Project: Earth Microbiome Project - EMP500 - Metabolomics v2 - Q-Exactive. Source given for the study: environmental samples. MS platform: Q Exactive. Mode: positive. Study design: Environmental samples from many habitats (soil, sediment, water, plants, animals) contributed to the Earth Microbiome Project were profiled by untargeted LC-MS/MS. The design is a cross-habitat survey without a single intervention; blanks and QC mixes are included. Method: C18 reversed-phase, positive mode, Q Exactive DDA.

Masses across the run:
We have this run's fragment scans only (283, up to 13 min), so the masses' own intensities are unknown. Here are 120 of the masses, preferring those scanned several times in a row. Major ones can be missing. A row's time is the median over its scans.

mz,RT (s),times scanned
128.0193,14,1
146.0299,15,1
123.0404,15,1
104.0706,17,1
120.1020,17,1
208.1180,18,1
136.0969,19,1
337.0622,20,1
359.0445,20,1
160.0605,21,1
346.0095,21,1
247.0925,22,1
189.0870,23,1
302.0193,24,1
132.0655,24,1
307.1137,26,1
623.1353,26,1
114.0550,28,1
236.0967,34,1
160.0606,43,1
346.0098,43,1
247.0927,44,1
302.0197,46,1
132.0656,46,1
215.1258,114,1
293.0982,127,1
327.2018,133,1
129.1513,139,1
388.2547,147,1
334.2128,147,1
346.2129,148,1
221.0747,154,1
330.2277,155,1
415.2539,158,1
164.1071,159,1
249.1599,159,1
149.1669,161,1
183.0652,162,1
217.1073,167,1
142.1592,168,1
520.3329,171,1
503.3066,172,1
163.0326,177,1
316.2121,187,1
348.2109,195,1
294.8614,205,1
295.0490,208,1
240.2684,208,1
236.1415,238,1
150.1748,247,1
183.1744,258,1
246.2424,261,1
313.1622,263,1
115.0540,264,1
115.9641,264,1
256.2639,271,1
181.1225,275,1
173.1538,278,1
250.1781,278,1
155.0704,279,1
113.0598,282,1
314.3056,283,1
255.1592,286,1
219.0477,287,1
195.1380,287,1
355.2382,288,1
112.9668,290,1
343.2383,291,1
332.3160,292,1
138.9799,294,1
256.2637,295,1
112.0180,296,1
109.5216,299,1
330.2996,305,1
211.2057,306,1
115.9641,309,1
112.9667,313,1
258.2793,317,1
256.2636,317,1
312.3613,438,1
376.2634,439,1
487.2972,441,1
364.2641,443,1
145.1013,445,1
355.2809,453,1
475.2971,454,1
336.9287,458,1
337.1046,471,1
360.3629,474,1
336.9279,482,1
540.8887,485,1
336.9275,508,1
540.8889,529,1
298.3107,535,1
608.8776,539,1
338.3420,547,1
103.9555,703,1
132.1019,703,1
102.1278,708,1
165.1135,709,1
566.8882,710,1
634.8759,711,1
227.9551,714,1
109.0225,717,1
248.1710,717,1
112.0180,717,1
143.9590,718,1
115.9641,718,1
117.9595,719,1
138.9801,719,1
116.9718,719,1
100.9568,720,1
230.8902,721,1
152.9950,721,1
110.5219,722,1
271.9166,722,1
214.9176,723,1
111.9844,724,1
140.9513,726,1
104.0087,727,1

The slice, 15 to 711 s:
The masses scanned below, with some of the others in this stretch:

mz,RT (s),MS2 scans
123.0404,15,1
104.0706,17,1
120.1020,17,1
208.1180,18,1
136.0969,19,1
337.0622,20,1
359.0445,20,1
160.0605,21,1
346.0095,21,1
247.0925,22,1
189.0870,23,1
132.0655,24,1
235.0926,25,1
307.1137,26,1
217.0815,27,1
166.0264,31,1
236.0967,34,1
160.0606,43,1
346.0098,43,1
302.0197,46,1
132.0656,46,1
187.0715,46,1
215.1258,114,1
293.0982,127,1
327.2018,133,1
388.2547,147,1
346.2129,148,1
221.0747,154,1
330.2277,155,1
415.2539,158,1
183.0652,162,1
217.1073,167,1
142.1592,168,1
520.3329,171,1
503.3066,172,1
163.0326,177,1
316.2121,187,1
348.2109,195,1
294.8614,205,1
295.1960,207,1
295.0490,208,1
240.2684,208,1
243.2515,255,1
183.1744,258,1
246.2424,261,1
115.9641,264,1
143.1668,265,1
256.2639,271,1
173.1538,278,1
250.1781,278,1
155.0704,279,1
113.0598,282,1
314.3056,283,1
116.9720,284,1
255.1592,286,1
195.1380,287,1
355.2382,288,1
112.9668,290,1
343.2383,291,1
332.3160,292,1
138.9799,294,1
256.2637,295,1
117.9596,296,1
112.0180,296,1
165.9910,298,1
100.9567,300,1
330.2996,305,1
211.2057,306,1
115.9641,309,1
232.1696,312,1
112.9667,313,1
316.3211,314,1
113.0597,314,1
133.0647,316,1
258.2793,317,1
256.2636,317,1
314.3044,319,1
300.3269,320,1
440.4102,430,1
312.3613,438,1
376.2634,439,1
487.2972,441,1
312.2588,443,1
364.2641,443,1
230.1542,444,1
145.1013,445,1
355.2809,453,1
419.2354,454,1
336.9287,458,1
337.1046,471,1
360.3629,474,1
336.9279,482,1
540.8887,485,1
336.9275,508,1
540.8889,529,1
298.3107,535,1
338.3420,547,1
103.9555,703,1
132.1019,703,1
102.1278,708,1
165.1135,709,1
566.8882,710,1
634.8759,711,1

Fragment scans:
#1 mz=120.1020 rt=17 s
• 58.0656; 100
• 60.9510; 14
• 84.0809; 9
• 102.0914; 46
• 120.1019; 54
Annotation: Tentatively Methyldiethanolamine, CN(CCO)CCO (C5H13NO2, [M+H]+). Likely class: Organonitrogen compounds.
Chance of each structure for C5H13NO2 [M+H]+: Methyldiethanolamine, CN(CCO)CCO (0.69) | something else (0.31)
Peak assignments: 58.0656 = C3H8N+ (C2H6O2 lost) | 84.0809 = C5H10N+ (2 H2O lost) | 102.0914 = C5H12NO+ (H2O lost) | 120.1019 = C5H14NO2+ (precursor)

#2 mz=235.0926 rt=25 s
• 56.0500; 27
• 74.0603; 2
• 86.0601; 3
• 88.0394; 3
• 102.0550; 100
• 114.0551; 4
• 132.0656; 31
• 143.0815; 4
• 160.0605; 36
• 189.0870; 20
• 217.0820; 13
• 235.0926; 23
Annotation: Likely Ethylenediaminetriacetic acid, O=C(O)CNCCN(CC(=O)O)CC(=O)O (C8H14N2O6, [M+H]+). Likely class: Carboxylic acids and derivatives.
Chance of each structure for C8H14N2O6 [M+H]+: Ethylenediaminetriacetic acid, O=C(O)CNCCN(CC(=O)O)CC(=O)O (0.71) | something else (0.29)
Peak assignments: 56.0500 = C3H6N+ | 102.0550 = C4H8NO2+ (*CCNCC(=O)O) | 114.0551 = C5H8NO2+ | 132.0656 = C5H10NO3+ | 160.0605 = C6H10NO4+ (*CCN(CC(=O)O)CC(=O)O) | 189.0870 = C7H13N2O4+ (CH2O2 lost) | 217.0820 = C8H13N2O5+ (H2O lost) | 235.0926 = C8H15N2O6+ (precursor)

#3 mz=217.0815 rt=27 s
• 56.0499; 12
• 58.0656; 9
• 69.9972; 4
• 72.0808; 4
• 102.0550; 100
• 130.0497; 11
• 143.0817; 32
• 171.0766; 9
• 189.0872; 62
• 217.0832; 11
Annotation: Elutes with scan 2, and together they fit one molecule, C8H14N2O6, as [M+H]+ there and [M+H-H2O]+ here. That would make the ion C8H13N2O5+.
Chance of each structure: 2-[4-(carboxymethyl)-3-oxopiperazin-1-yl]acetic acid, O=C(O)CN1CCN(CC(=O)O)C(=O)C1 as [M+H]+ (0.29) | Ethylenediaminetriacetic acid, O=C(O)CNCCN(CC(=O)O)CC(=O)O as [M+H-H2O]+ (0.18) | something else (0.53)
Peak assignments: 56.0499 = C3H6N+ | 58.0656 = C3H8N+ | 72.0808 = C4H10N+ | 102.0550 = C4H8NO2+ | 130.0497 = C5H8NO3+ (C3H5NO2 lost) | 143.0817 = C6H11N2O2+ (C2H2O3 lost) | 171.0766 = C7H11N2O3+ (CH2O2 lost) | 189.0872 = C7H13N2O4+ (CO lost) | 217.0832 = C8H13N2O5+ (precursor)

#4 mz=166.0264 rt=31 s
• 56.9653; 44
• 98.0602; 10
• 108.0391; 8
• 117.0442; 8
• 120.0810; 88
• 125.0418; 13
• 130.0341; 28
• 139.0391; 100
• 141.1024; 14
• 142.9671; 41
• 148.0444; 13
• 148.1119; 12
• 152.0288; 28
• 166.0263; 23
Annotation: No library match. No formula scored well. Fragments with one fitting formula: 98.0602 C5H8NO+.

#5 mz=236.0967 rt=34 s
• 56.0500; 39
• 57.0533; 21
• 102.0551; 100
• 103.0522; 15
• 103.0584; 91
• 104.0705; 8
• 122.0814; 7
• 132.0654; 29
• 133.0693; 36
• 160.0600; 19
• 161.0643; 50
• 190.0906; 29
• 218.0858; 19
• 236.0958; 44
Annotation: C9H18NO4S+; most likely C9H17NO4S as [M+H]+. No structure assigned. Likely class: Carboxylic acids and derivatives.
Peak assignments: 56.0500 = C3H6N+ | 102.0551 = C4H8NO2+ | 103.0584 = C5H11S+ | 104.0705 = C4H10NO2+ | 122.0814 = C4H12NO3+ | 132.0654 = C5H10NO3+ | 160.0600 = C6H10NO4+ (C3H8S lost) | 190.0906 = C8H16NO2S+ (CH2O2 lost) | 236.0958 = C9H18NO4S+ (precursor)

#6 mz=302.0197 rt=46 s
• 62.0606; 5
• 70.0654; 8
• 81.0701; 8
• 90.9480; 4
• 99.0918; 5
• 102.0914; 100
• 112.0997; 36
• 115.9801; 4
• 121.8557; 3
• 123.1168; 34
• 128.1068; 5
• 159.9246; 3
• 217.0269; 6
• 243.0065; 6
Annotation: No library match. No formula scored well. Fragments with one fitting formula: 99.0918 C5H11N2+, 81.0701 C6H9+, 70.0654 C4H8N+.

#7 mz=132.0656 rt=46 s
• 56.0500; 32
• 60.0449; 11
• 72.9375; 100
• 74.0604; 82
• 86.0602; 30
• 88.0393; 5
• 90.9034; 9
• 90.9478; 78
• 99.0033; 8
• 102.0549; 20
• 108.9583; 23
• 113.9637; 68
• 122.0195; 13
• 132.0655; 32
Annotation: Ion formula C5H10NO3+; adduct and structure open. Possibly formed in the source. Some main peaks are unassigned, so the spectrum may be mixed.

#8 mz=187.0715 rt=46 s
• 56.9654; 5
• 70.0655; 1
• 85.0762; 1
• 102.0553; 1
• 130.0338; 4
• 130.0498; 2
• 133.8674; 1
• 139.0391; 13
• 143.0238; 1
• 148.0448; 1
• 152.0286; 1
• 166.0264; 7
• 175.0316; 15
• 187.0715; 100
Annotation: Ion formula probably C7H11N2O4+. This spectrum alone may not be enough to confirm it.

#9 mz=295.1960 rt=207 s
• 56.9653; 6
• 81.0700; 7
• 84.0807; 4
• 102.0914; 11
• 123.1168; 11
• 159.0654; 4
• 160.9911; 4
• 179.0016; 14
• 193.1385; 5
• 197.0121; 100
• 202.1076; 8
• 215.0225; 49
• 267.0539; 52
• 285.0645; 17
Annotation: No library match. No formula scored well. Fragments with one fitting formula: 102.0914 C5H12NO+, 81.0700 C6H9+.

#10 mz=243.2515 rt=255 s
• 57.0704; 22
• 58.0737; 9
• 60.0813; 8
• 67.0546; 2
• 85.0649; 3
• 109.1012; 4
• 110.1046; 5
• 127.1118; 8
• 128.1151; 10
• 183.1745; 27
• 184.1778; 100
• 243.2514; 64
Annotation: Ion formula probably C15H32NO+. The selected precursor is its M+1 isotope peak.

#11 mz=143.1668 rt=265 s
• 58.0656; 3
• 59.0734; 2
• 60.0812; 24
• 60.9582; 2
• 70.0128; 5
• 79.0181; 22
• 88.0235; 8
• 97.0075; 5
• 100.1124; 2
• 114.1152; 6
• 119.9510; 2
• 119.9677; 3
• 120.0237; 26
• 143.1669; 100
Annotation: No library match. No formula scored well. Fragments with one fitting formula: 100.1124 C6H14N+.

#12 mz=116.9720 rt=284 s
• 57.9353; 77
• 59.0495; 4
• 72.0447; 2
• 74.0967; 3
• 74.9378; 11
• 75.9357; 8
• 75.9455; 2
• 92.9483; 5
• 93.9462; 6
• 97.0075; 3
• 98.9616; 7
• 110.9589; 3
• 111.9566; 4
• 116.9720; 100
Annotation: Reads as inorganic or metal-containing ion.

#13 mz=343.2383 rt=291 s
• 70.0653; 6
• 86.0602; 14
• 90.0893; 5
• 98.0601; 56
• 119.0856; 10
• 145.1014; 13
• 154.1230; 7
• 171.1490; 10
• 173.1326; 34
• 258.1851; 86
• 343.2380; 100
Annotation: Formula C21H30N2O2 ([M+H]+), rings plus double bonds: 8. No structure assigned.
Peak assignments: 70.0653 = C4H8N+ | 86.0602 = C4H8NO+ | 98.0601 = C5H8NO+ | 119.0856 = C9H11+ | 145.1014 = C11H13+ | 154.1230 = C9H16NO+ | 171.1490 = C9H19N2O+ | 173.1326 = C13H17+ | 258.1851 = C17H24NO+ (C4H7NO lost) | 343.2380 = C21H31N2O2+ (precursor)

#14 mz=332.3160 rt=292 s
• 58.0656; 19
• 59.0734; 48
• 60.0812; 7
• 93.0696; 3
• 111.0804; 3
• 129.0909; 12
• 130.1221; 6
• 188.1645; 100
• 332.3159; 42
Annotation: Ion formula probably C19H42NO3+.
Peak assignments: 58.0656 = C3H8N+ | 60.0812 = C3H10N+ | 129.0909 = C7H13O2+ | 130.1221 = C7H16NO+ | 188.1645 = C10H22NO2+ | 332.3159 = C19H42NO3+ (precursor)

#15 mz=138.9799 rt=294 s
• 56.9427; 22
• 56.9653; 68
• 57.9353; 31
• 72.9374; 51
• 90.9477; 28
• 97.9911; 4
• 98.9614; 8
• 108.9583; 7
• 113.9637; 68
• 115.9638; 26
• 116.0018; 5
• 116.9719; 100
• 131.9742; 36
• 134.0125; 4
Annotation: Reads as inorganic or metal-containing ion.

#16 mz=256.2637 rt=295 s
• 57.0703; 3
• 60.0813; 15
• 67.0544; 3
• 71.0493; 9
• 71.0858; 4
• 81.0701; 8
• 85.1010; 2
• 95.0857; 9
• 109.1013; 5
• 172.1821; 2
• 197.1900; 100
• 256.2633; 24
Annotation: C16H34NO+; most likely C16H34NO as [M]+. No structure assigned.
Chance of each structure for C16H34NO [M]+: CCCCCCCCCC(=O)CCC[N+](C)(C)C (in silico) (0.19) | something else (0.81)
Peak assignments: 60.0813 = C3H10N+ | 71.0493 = C4H7O+ | 71.0858 = C5H11+ | 81.0701 = C6H9+ | 95.0857 = C7H11+ | 109.1013 = C8H13+ | 197.1900 = C13H25O+ (C3H9N lost) | 256.2633 = C16H34NO+ (precursor)

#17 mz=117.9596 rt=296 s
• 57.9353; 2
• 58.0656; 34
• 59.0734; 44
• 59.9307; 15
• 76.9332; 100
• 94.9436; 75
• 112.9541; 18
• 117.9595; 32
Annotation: Reads as inorganic or metal-containing ion.

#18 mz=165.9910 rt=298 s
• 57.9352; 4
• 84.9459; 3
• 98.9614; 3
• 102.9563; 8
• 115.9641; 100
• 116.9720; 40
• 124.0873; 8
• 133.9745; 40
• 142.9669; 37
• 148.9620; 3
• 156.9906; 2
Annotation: Reads as inorganic or metal-containing ion.

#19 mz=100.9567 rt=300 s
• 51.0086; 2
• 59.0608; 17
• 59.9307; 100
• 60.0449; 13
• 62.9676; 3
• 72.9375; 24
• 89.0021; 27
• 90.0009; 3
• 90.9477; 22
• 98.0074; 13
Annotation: Reads as inorganic or metal-containing ion.

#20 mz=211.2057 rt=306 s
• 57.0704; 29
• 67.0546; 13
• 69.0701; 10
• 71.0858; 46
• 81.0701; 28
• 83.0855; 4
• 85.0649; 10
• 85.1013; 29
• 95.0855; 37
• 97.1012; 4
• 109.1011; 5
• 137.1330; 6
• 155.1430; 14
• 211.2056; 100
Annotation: [M+H-H2O]+ of C14H28O2; a weak lead is Myristic acid, CCCCCCCCCCCCCC(=O)O or something close to it. Likely class: Fatty Acyls.
Chance of each structure for C14H28O2 [M+H-H2O]+: Myristic acid, CCCCCCCCCCCCCC(=O)O (0.33) | 2-hydroxytetradecan-5-one, CCCCCCCCCC(=O)CCC(C)O (0.08) | 1-hydroxytetradecan-4-one, CCCCCCCCCCC(=O)CCCO (0.05) | something else (0.54)
Peak assignments: 57.0704 = C4H9+ | 67.0546 = C5H7+ | 69.0701 = C5H9+ | 71.0858 = C5H11+ | 81.0701 = C6H9+ | 83.0855 = C6H11+ | 85.0649 = C5H9O+ | 85.1013 = C6H13+ | 95.0855 = C7H11+ | 97.1012 = C7H13+ | 109.1011 = C8H13+ | 137.1330 = C10H17+ (C4H10O lost) | 155.1430 = C10H19O+ (C4H8 lost) | 211.2056 = C14H27O+ (precursor)

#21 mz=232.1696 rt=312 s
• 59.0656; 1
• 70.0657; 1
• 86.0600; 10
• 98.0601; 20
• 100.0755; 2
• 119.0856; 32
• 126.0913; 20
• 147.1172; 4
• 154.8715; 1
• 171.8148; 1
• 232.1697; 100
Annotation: C15H22NO+; most likely C15H21NO as [M+H]+. No structure assigned. Likely class: Benzene and substituted derivatives.
Peak assignments: 86.0600 = C4H8NO+ | 98.0601 = C5H8NO+ | 100.0755 = C5H10NO+ | 119.0856 = C9H11+ | 126.0913 = C7H12NO+ | 147.1172 = C11H15+ (C4H7NO lost) | 232.1697 = C15H22NO+ (precursor)

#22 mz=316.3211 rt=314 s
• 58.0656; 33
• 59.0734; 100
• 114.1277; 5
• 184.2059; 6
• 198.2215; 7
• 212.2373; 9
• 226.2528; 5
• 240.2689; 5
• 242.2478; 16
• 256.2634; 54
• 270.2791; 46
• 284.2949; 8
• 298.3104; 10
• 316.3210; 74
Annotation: Ion formula C19H42NO2+; adduct and structure open.
Peak assignments: 58.0656 = C3H8N+ | 114.1277 = C7H16N+ | 184.2059 = C12H26N+ | 198.2215 = C13H28N+ | 212.2373 = C14H30N+ | 226.2528 = C15H32N+ (C4H10O2 lost) | 240.2689 = C16H34N+ (C3H8O2 lost) | 242.2478 = C15H32NO+ (C4H10O lost) | 256.2634 = C16H34NO+ (C3H8O lost) | 270.2791 = C17H36NO+ (C2H6O lost) | 284.2949 = C18H38NO+ (CH4O lost) | 298.3104 = C19H40NO+ (H2O lost) | 316.3210 = C19H42NO2+ (precursor)

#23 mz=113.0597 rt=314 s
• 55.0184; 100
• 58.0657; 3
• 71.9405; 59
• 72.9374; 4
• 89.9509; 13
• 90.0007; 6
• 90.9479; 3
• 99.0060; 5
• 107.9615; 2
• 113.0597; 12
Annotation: Ion formula C6H9O2+; adduct and structure open.
Peak assignments: 55.0184 = C3H3O+ (C3H6O lost) | 113.0597 = C6H9O2+ (precursor)

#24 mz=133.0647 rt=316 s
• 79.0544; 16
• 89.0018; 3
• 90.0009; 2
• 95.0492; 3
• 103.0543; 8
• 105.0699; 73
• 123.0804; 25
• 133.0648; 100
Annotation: Ion formula C9H9O+; adduct and structure open. Likely class: Benzene and substituted derivatives.
Peak assignments: 79.0544 = C6H7+ (C3H2O lost) | 95.0492 = C6H7O+ (C3H2 lost) | 103.0543 = C8H7+ (CH2O lost) | 105.0699 = C8H9+ (CO lost) | 133.0648 = C9H9O+ (precursor)

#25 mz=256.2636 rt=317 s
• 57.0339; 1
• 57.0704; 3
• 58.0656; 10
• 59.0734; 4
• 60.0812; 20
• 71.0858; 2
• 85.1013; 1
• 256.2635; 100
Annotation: Ion formula C16H34NO+; adduct and structure open.
Peak assignments: 57.0339 = C3H5O+ | 57.0704 = C4H9+ | 58.0656 = C3H8N+ | 60.0812 = C3H10N+ | 71.0858 = C5H11+ | 85.1013 = C6H13+ | 256.2635 = C16H34NO+ (precursor)

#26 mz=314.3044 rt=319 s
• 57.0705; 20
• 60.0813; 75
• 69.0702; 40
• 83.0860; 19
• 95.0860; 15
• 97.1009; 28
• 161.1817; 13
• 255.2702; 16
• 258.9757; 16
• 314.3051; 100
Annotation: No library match. No formula scored well. Fragments with one fitting formula: 97.1009 C7H13+, 95.0860 C7H11+, 83.0860 C6H11+, 69.0702 C5H9+.

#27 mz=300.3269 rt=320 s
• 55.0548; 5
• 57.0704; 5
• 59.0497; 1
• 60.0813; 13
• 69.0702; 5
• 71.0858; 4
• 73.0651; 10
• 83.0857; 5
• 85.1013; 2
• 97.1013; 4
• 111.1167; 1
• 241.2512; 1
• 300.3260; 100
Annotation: C19H42NO+; most likely C19H42NO as [M]+. No structure assigned.
Peak assignments: 55.0548 = C4H7+ | 57.0704 = C4H9+ | 59.0497 = C3H7O+ | 60.0813 = C3H10N+ | 69.0702 = C5H9+ | 71.0858 = C5H11+ | 73.0651 = C4H9O+ | 83.0857 = C6H11+ | 85.1013 = C6H13+ | 97.1013 = C7H13+ | 111.1167 = C8H15+ | 300.3260 = C19H42NO+ (precursor)

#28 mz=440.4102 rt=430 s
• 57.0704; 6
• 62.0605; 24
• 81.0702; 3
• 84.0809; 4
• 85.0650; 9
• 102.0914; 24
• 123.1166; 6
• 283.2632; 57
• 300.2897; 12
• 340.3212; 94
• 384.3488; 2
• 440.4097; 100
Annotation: C27H54NO3+; most likely C27H53NO3 as [M+H]+. No structure assigned. Likely class: Fatty Acyls.
Chance of each structure for C27H53NO3 [M+H]+: CCCCCCCCCCCCCCCC(=O)OCCN1C(C)(C)CC(O)CC1(C)C (in silico) (0.20) | something else (0.80)
Peak assignments: 57.0704 = C4H9+ | 62.0605 = C2H8NO+ | 84.0809 = C5H10N+ | 85.0650 = C5H9O+ | 102.0914 = C5H12NO+ | 123.1166 = C9H15+ | 283.2632 = C18H35O2+ | 300.2897 = C18H38NO2+ | 340.3212 = C21H42NO2+ | 440.4097 = C27H54NO3+ (precursor)

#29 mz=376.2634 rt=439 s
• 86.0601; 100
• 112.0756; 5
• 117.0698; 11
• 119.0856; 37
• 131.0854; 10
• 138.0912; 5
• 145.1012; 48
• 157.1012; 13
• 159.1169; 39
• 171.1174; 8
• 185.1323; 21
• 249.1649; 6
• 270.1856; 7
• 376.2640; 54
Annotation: Ion formula probably C26H34NO+.
Peak assignments: 86.0601 = C4H8NO+ | 112.0756 = C6H10NO+ | 117.0698 = C9H9+ | 119.0856 = C9H11+ | 131.0854 = C10H11+ | 138.0912 = C8H12NO+ | 145.1012 = C11H13+ | 157.1012 = C12H13+ | 159.1169 = C12H15+ | 171.1174 = C13H15+ | 185.1323 = C14H17+ | 270.1856 = C18H24NO+ | 376.2640 = C26H34NO+ (precursor)

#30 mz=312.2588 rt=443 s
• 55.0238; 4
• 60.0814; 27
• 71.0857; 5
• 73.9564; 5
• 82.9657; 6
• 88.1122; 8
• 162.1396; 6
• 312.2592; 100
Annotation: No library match. No formula scored well. Fragments with one fitting formula: 88.1122 C5H14N+, 71.0857 C5H11+.

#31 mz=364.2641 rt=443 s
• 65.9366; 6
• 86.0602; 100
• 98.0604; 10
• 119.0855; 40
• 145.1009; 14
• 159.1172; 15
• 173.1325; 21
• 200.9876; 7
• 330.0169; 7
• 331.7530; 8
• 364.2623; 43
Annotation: Ion formula C25H34NO+; adduct and structure open.
Peak assignments: 86.0602 = C4H8NO+ | 98.0604 = C5H8NO+ | 119.0855 = C9H11+ | 145.1009 = C11H13+ | 159.1172 = C12H15+ | 173.1325 = C13H17+ | 364.2623 = C25H34NO+ (precursor)

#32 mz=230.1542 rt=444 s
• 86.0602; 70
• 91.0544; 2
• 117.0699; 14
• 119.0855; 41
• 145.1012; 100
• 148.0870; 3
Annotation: Ion formula C15H20NO+; adduct and structure open.
Peak assignments: 86.0602 = C4H8NO+ | 117.0699 = C9H9+ | 119.0855 = C9H11+ | 145.1012 = C11H13+ (C4H7NO lost)

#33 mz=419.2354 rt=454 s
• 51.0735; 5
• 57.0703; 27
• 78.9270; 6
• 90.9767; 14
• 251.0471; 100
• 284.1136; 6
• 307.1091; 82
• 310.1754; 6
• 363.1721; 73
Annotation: Ion formula C24H36O4P+; adduct and structure open. Likely class: Organic phosphoric acids and derivatives. Possibly formed in the source.
Peak assignments: 57.0703 = C4H9+ | 251.0471 = C12H12O4P+ | 307.1091 = C16H20O4P+ | 363.1721 = C20H28O4P+ (C4H8 lost)

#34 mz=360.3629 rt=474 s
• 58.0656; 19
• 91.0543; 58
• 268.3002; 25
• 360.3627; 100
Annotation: Cetalkonium, CCCCCCCCCCCCCCCC[N+](C)(C)Cc1ccccc1 or a close isomer (C25H46N, [M]+). Likely class: Benzene and substituted derivatives.
Peak assignments: 58.0656 = C3H8N+ | 91.0543 = C7H7+ | 268.3002 = C18H38N+ (C7H8 lost) | 360.3627 = C25H46N+ (precursor)

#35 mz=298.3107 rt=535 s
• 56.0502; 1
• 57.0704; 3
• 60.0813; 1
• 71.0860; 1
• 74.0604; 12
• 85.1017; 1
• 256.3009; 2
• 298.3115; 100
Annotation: C19H40NO+; most likely C19H39NO as [M+H]+. No structure assigned.
Chance of each structure for C19H39NO [M+H]+: N-hexadecyl-N-methylacetamide, CCCCCCCCCCCCCCCCN(C)C(C)=O (0.18) | something else (0.82)
Peak assignments: 56.0502 = C3H6N+ | 57.0704 = C4H9+ | 60.0813 = C3H10N+ | 71.0860 = C5H11+ | 74.0604 = C3H8NO+ | 85.1017 = C6H13+ | 256.3009 = C17H38N+ (C2H2O lost) | 298.3115 = C19H40NO+ (precursor)

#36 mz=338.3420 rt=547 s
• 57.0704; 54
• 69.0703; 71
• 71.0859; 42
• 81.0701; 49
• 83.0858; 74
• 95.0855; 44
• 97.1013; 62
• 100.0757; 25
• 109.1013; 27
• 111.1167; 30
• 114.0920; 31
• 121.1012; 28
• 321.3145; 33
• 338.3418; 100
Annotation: [M+H]+ of FA 22:1 amide, C22H43NO; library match, given at the level the spectrum supports. Compound class: fatty acid amide.
Peak assignments: 57.0704 = C4H9+ | 69.0703 = C5H9+ | 71.0859 = C5H11+ | 81.0701 = C6H9+ | 83.0858 = C6H11+ | 95.0855 = C7H11+ | 97.1013 = C7H13+ | 100.0757 = C5H10NO+ | 109.1013 = C8H13+ | 111.1167 = C8H15+ | 114.0920 = C6H12NO+ | 121.1012 = C9H13+ | 321.3145 = C22H41O+ (NH3 lost) | 338.3418 = C22H44NO+ (precursor)

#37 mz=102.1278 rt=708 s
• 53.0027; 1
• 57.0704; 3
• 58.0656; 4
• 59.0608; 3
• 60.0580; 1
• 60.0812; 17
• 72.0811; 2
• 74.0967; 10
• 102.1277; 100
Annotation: Ion formula C6H16N+; adduct and structure open. Likely class: Organonitrogen compounds.
Peak assignments: 57.0704 = C4H9+ (C2H7N lost) | 58.0656 = C3H8N+ (C3H8 lost) | 60.0812 = C3H10N+ (C3H6 lost) | 72.0811 = C4H10N+ (C2H6 lost) | 74.0967 = C4H12N+ (C2H4 lost) | 102.1277 = C6H16N+ (precursor)

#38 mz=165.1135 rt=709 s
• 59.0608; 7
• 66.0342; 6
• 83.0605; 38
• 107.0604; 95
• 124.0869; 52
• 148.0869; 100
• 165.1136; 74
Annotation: Ion formula C8H13N4+; adduct and structure open.
Peak assignments: 59.0608 = C2H7N2+ | 66.0342 = C4H4N+ (C4H9N3 lost) | 83.0605 = C4H7N2+ (C4H6N2 lost) | 107.0604 = C6H7N2+ (C2H6N2 lost) | 124.0869 = C6H10N3+ (C2H3N lost) | 148.0869 = C8H10N3+ (NH3 lost) | 165.1136 = C8H13N4+ (precursor)

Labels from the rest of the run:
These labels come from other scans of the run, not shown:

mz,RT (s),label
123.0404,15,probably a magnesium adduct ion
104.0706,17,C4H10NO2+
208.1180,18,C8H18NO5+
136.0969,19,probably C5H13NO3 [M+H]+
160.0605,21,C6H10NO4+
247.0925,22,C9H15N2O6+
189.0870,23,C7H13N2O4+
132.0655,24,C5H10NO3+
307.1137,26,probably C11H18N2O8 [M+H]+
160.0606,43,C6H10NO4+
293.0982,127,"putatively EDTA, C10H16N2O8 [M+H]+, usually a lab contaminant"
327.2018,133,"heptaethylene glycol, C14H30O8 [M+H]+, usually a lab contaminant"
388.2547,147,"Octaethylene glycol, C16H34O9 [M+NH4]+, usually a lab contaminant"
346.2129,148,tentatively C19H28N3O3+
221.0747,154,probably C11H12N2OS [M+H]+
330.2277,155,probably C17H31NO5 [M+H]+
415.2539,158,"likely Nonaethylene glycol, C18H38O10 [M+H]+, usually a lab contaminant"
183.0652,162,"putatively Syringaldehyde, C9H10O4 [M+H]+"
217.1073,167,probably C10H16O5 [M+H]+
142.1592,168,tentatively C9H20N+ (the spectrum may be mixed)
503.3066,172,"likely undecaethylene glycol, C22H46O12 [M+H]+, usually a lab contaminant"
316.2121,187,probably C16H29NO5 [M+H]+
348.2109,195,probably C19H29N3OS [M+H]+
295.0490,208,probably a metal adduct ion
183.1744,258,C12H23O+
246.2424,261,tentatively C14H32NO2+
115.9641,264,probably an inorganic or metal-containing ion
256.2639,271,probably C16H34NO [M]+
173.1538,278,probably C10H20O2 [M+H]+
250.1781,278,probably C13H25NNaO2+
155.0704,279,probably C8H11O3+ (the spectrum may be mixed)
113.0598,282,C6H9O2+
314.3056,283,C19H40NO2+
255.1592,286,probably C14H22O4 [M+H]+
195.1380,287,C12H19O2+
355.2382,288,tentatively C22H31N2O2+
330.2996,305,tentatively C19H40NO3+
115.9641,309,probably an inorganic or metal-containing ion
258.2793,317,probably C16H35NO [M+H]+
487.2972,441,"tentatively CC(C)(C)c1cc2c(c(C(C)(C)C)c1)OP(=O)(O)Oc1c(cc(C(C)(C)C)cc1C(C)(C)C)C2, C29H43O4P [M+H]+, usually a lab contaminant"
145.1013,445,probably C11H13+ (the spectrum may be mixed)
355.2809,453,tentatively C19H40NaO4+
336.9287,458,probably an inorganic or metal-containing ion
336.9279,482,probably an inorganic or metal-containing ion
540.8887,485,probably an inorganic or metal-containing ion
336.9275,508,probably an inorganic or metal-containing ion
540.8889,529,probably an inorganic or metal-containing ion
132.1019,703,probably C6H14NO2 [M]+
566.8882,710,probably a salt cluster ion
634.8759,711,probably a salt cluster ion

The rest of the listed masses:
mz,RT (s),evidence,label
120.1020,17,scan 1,"tentatively Methyldiethanolamine, C5H13NO2 [M+H]+, usually a lab contaminant"
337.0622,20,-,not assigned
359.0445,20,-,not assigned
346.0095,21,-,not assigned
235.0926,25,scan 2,"likely Ethylenediaminetriacetic acid, C8H14N2O6 [M+H]+"
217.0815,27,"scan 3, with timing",probably [M+H-H2O]+ of the molecule that gives 235.0926 (likely Ethylenediaminetriacetic acid)
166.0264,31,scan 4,not assigned
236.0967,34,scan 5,probably C9H17NO4S [M+H]+
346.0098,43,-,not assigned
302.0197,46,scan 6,not assigned
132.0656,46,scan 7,probably C5H10NO3+ (the spectrum may be mixed)
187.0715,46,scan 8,tentatively C7H11N2O4+
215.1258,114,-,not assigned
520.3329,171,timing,"probably [M+NH4]+ of the molecule that gives 503.3066 (likely undecaethylene glycol), usually a lab contaminant"
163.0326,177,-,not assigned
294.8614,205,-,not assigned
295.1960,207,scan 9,not assigned
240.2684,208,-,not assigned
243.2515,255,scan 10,perhaps an isotope peak of C15H32NO+
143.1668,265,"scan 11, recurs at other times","not assigned (perhaps background, or a peak's tail)"
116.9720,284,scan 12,probably an inorganic or metal-containing ion
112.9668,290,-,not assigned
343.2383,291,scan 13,probably C21H30N2O2 [M+H]+
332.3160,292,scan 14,tentatively C19H42NO3+
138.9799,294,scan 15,probably an inorganic or metal-containing ion
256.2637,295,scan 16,probably C16H34NO [M]+
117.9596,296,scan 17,probably an inorganic or metal-containing ion
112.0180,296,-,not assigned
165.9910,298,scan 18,probably an inorganic or metal-containing ion
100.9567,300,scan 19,probably an inorganic or metal-containing ion
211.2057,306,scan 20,"tentatively Myristic acid or an isomer, C14H28O2 [M+H-H2O]+"
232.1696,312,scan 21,probably C15H21NO [M+H]+
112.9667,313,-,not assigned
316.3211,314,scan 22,C19H42NO2+
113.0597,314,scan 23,C6H9O2+
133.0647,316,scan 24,C9H9O+
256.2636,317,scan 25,C16H34NO+
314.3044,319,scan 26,not assigned
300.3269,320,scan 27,probably C19H42NO [M]+
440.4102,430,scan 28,probably C27H53NO3 [M+H]+
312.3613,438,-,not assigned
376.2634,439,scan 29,tentatively C26H34NO+
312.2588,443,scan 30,not assigned
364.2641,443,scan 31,C25H34NO+
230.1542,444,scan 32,C15H20NO+
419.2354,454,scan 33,C24H36O4P+
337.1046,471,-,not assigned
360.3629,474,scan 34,"Cetalkonium or an isomer, C25H46N [M]+, usually a lab contaminant"
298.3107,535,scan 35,probably C19H39NO [M+H]+
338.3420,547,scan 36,"putatively FA 22:1 amide, C22H43NO [M+H]+, usually a lab contaminant"
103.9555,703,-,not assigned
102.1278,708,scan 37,C6H16N+
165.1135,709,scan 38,C8H13N4+

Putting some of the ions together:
- At 25 s, 2 masses probably come from one molecule, likely Ethylenediaminetriacetic acid (C8H14N2O6): 235.0926 [M+H]+ and 217.0815 [M+H-H2O]+.
- At 172 s, 2 masses probably come from one molecule, likely undecaethylene glycol (C22H46O12), usually a lab contaminant: 503.3066 [M+H]+ and 520.3329 [M+NH4]+.